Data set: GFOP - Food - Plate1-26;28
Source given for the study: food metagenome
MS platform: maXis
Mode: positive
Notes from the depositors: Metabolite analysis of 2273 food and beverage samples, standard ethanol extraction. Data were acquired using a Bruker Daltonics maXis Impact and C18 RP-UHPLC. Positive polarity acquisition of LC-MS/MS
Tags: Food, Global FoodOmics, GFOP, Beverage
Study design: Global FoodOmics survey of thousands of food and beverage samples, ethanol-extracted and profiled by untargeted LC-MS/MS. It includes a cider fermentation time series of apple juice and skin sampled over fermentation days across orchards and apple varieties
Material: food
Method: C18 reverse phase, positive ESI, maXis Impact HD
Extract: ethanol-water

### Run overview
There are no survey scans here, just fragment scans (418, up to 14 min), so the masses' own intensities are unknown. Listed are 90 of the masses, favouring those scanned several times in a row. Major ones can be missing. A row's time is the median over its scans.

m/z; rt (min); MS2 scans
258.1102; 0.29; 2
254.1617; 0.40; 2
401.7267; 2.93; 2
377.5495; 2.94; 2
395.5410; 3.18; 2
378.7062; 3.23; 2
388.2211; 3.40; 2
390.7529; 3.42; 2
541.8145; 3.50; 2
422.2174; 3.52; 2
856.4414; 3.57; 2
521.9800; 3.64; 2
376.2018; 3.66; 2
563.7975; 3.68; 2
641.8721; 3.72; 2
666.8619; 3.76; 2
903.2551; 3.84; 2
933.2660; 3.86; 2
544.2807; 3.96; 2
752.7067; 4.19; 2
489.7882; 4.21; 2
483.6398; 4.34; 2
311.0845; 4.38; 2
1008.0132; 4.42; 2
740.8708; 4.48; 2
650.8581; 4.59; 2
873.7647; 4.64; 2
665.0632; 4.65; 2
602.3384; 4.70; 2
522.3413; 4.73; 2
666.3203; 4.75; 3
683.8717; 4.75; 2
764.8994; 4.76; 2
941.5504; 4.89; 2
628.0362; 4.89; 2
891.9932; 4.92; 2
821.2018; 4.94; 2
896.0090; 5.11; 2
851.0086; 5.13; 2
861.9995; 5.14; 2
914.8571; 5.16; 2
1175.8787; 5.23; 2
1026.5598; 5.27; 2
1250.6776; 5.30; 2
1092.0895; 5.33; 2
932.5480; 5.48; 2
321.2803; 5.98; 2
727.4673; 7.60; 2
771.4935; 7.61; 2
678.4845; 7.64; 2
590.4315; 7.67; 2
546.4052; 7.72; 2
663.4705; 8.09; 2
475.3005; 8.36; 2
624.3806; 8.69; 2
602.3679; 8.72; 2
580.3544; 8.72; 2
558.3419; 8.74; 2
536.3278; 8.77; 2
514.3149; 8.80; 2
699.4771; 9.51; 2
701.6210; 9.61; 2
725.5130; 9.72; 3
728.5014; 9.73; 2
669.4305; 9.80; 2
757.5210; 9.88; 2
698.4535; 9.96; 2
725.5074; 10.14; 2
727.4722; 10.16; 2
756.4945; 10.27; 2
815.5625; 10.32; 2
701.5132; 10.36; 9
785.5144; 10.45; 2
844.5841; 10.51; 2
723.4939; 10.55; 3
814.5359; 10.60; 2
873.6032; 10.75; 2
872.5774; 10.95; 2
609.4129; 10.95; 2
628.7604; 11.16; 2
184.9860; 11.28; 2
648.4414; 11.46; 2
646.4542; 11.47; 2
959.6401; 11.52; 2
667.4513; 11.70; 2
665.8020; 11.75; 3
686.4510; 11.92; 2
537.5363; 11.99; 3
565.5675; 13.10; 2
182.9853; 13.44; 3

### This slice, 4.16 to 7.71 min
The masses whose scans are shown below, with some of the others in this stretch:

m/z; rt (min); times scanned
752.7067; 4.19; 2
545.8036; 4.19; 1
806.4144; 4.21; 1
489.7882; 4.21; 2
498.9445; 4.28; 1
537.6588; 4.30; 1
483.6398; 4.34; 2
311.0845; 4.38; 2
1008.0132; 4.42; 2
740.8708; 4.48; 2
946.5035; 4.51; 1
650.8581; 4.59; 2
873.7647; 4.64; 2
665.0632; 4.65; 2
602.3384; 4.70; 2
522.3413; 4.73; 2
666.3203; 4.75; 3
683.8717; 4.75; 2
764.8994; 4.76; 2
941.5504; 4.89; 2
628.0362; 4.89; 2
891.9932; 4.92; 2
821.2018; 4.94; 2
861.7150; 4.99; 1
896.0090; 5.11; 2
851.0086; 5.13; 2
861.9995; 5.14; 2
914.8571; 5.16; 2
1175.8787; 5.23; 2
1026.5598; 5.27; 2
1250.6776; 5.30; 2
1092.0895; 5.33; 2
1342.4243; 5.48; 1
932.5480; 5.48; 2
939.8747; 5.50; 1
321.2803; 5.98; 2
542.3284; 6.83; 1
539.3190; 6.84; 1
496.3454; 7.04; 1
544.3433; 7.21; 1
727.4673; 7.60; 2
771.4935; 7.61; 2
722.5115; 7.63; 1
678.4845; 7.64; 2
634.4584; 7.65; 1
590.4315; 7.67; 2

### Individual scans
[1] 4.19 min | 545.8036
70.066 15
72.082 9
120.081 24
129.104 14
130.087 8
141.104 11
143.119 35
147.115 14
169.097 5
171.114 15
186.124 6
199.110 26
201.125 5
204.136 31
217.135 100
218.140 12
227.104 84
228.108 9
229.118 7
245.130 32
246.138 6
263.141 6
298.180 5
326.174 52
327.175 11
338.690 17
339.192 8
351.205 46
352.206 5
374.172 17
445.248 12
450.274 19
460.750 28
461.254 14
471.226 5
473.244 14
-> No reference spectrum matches. Formula: undetermined. By mass alone: 143.119 C7H15N2O+, 120.081 C8H10N+. Often a marker: 120.081 (phenylalanine immonium); isomers are possible.

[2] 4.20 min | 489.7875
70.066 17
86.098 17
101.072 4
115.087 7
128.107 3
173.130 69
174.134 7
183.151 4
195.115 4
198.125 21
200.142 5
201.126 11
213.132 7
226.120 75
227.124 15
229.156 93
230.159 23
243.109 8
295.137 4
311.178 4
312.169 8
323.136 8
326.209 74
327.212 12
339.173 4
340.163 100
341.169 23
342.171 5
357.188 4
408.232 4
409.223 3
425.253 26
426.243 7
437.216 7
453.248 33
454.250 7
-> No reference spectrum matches. Formula: undetermined. By mass alone: 115.087 C5H11N2O+, 70.066 C4H8N+. Often a marker: 70.066 (proline immonium); isomers are possible.

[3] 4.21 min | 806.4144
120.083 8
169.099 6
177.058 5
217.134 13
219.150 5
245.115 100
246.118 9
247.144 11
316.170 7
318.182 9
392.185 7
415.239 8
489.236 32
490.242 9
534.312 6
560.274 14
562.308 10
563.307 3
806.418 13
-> Tentatively CC(NC(=O)C(NC(=O)C(N)Cc1ccccc1)C(C)C)C(=O)N1CCCC1C(=O)NC(Cc1ccccc1)C(=O)N1CCCC1C(=O)NC(CCC(=O)O)C(=O)O or a related isomer (C41H55N7O10, [M+H]+). (p = 0.59). Likely class: Carboxylic acids and derivatives.
Annotated peaks:
  318.182 = C17H24N3O3+
  247.144 = C14H19N2O2+
  219.150 = C13H19N2O+
  217.134 = C13H17N2O+

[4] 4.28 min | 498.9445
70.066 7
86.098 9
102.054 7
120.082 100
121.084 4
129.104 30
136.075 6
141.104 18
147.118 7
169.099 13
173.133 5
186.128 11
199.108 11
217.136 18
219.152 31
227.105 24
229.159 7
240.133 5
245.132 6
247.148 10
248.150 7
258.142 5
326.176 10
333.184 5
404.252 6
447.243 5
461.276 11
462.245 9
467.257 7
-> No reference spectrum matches. Formula: undetermined. By mass alone: 147.118 C11H15+, 102.054 C4H8NO2+, 70.066 C4H8N+.

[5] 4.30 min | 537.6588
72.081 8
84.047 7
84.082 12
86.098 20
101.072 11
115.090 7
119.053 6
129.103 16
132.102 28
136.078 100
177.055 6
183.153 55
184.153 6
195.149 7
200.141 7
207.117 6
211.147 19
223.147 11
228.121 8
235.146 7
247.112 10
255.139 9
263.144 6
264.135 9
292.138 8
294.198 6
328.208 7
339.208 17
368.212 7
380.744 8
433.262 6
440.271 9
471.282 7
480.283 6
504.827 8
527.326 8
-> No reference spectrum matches. Formula: undetermined. By mass alone: 129.103 C6H13N2O+, 72.081 C4H10N+.

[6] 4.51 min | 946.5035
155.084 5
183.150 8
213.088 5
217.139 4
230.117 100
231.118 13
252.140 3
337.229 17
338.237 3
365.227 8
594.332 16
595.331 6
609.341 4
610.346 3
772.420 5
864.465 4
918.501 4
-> Tentative composition C48H68N9O11+. This ion alone may not settle the call. (p = 0.51).
Annotated peaks:
  230.117 = C14H16NO2+
  183.150 = C10H19N2O+
  155.084 = C12H11+

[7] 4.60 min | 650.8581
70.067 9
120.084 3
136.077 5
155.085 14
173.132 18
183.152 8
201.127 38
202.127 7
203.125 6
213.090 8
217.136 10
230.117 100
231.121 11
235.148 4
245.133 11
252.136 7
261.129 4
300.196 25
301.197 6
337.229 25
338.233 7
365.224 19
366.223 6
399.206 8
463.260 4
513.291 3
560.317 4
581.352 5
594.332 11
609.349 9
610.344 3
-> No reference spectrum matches. Formula: undetermined. By mass alone: 173.132 C13H17+, 155.085 C12H11+, 136.077 C8H10NO+.

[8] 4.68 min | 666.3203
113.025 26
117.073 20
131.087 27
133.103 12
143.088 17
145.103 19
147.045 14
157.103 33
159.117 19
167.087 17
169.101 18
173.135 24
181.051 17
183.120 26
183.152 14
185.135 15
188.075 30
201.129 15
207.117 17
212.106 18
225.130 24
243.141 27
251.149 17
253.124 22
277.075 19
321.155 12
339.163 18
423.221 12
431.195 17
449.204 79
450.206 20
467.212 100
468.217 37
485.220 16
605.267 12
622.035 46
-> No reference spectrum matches. Formula: undetermined. By mass alone: 169.101 C13H13+, 159.117 C12H15+.

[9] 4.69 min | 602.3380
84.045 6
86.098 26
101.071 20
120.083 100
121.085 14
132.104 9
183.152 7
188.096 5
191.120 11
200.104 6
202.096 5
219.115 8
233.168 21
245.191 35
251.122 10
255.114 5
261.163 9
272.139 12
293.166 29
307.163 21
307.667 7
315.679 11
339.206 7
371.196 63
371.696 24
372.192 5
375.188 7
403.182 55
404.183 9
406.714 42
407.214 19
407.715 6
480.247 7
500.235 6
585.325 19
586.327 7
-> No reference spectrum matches. Formula: undetermined. By mass alone: 101.071 C4H9N2O+, 84.045 C4H6NO+.

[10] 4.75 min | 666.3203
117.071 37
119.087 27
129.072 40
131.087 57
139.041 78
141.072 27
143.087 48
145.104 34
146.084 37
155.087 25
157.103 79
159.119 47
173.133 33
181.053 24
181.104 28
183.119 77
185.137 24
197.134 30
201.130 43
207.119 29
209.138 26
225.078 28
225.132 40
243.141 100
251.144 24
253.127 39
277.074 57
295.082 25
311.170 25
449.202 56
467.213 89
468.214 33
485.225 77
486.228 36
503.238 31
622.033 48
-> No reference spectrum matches. Formula: undetermined. By mass alone: 173.133 C13H17+.

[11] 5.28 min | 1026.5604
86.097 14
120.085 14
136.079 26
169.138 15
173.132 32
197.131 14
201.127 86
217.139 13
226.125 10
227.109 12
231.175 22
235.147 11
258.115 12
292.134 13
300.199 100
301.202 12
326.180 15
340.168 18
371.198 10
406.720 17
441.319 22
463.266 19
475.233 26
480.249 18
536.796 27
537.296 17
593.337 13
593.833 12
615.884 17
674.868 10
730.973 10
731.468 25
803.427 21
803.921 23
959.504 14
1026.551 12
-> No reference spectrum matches. Formula: undetermined. By mass alone: 173.132 C13H17+, 86.097 C5H12N+.

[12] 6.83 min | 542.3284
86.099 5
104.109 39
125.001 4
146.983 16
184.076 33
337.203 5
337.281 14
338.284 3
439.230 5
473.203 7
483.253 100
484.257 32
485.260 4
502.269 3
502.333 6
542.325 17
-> Tentatively the lipid LPC 20:5 (C28H48NO7P, [M+H]+). This scan alone may not settle the call. (p = 0.64).
Annotated peaks:
  542.325 = C28H49NO7P+ precursor
  483.253 = C25H40O7P+ (C3H9N lost)
  184.076 = C12H10NO+
  146.983 = C4H4O4P+

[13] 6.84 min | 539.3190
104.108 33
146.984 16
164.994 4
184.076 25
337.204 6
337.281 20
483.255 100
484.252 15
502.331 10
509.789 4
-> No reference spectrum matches. Formula: undetermined. Mass differences fit C4H8 to 483.255. By mass alone: 104.108 C5H14NO+. Often a marker: 104.108 (choline); isomers are possible.

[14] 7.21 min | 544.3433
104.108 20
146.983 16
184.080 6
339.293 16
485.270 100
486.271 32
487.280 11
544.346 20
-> Tentative composition C28H51NO7P+. This scan alone may not settle the call.

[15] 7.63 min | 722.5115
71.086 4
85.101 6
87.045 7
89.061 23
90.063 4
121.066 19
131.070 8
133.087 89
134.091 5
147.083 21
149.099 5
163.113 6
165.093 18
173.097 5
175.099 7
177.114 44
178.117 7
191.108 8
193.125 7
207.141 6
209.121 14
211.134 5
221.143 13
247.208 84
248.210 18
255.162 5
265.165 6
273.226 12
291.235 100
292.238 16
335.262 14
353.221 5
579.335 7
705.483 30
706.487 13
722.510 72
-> Tentative composition C41H73NO7P+. This spectrum alone may not be enough to confirm it.

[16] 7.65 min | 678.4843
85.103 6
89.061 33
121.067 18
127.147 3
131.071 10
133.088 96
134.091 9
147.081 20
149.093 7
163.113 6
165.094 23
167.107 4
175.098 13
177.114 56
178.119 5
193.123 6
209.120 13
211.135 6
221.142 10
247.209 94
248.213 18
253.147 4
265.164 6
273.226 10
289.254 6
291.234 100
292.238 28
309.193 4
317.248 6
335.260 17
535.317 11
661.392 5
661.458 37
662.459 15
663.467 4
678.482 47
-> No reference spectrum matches. Formula: undetermined. Mass differences fit NH3 to 661.458. By mass alone: 163.113 C11H15O+.

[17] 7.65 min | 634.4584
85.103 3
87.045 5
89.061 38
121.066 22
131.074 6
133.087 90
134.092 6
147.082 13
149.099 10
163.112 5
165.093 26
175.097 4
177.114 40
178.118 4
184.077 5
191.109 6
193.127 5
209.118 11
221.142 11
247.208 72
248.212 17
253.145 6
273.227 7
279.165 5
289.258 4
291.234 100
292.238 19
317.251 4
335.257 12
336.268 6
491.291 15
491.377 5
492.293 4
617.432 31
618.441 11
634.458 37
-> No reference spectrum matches. Formula: undetermined. Mass differences fit NH3 to 617.432. By mass alone: 133.087 C6H13O3+. Often a marker: 133.087 (polyethylene glycol unit); isomers are possible.

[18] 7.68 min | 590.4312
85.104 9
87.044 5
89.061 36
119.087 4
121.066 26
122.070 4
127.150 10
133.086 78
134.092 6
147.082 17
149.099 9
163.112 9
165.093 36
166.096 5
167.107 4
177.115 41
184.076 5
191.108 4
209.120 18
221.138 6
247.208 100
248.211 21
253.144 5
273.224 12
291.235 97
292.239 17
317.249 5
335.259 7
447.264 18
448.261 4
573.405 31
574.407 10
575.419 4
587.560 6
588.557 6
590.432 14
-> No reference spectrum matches. Formula: undetermined. Mass differences fit NH3 to 573.405. By mass alone: 133.086 C6H13O3+, 89.061 C4H9O2+. Often a marker: 133.086 (polyethylene glycol unit), 89.061 (polyethylene glycol unit); isomers are possible.

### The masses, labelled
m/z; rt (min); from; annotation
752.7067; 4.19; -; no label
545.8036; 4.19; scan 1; no label
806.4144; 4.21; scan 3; tentatively CC(NC(=O)C(NC(=O)C(N)Cc1ccccc1)C(C)C)C(=O)N1CCCC1C(=O)NC(Cc1ccccc1)C(=O)N1CCCC1C(=O)NC(CCC(=O)O)C(=O)O or an isomer, C41H55N7O10 [M+H]+
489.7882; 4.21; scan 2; no label
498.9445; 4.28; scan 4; no label
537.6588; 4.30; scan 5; no label
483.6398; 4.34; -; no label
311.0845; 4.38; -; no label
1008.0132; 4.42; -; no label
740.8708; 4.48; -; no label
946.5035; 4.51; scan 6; tentatively C48H68N9O11+
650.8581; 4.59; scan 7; no label
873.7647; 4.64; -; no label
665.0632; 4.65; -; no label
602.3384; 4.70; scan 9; no label
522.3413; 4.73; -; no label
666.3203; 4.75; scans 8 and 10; no label
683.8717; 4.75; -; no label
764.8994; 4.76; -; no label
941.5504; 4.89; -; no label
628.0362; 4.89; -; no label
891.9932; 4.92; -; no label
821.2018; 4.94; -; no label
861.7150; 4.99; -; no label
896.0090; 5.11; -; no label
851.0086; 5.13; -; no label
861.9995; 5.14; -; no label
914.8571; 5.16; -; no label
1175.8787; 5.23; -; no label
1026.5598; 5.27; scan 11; no label
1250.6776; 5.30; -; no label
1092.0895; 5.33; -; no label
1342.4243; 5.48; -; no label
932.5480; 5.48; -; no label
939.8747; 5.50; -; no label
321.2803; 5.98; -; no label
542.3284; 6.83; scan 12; tentatively LPC 20:5, C28H48NO7P [M+H]+
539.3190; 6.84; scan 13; no label
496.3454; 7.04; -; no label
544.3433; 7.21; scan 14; tentatively C28H51NO7P+
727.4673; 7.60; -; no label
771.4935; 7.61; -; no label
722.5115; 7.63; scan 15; tentatively C41H73NO7P+, in a PEG-type series, so probably a contaminant
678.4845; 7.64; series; probably an ethoxylated polymer, one of a series with steps of C2H4O
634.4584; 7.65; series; probably an ethoxylated polymer, one of a series with steps of C2H4O
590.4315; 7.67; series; probably an ethoxylated polymer, one of a series with steps of C2H4O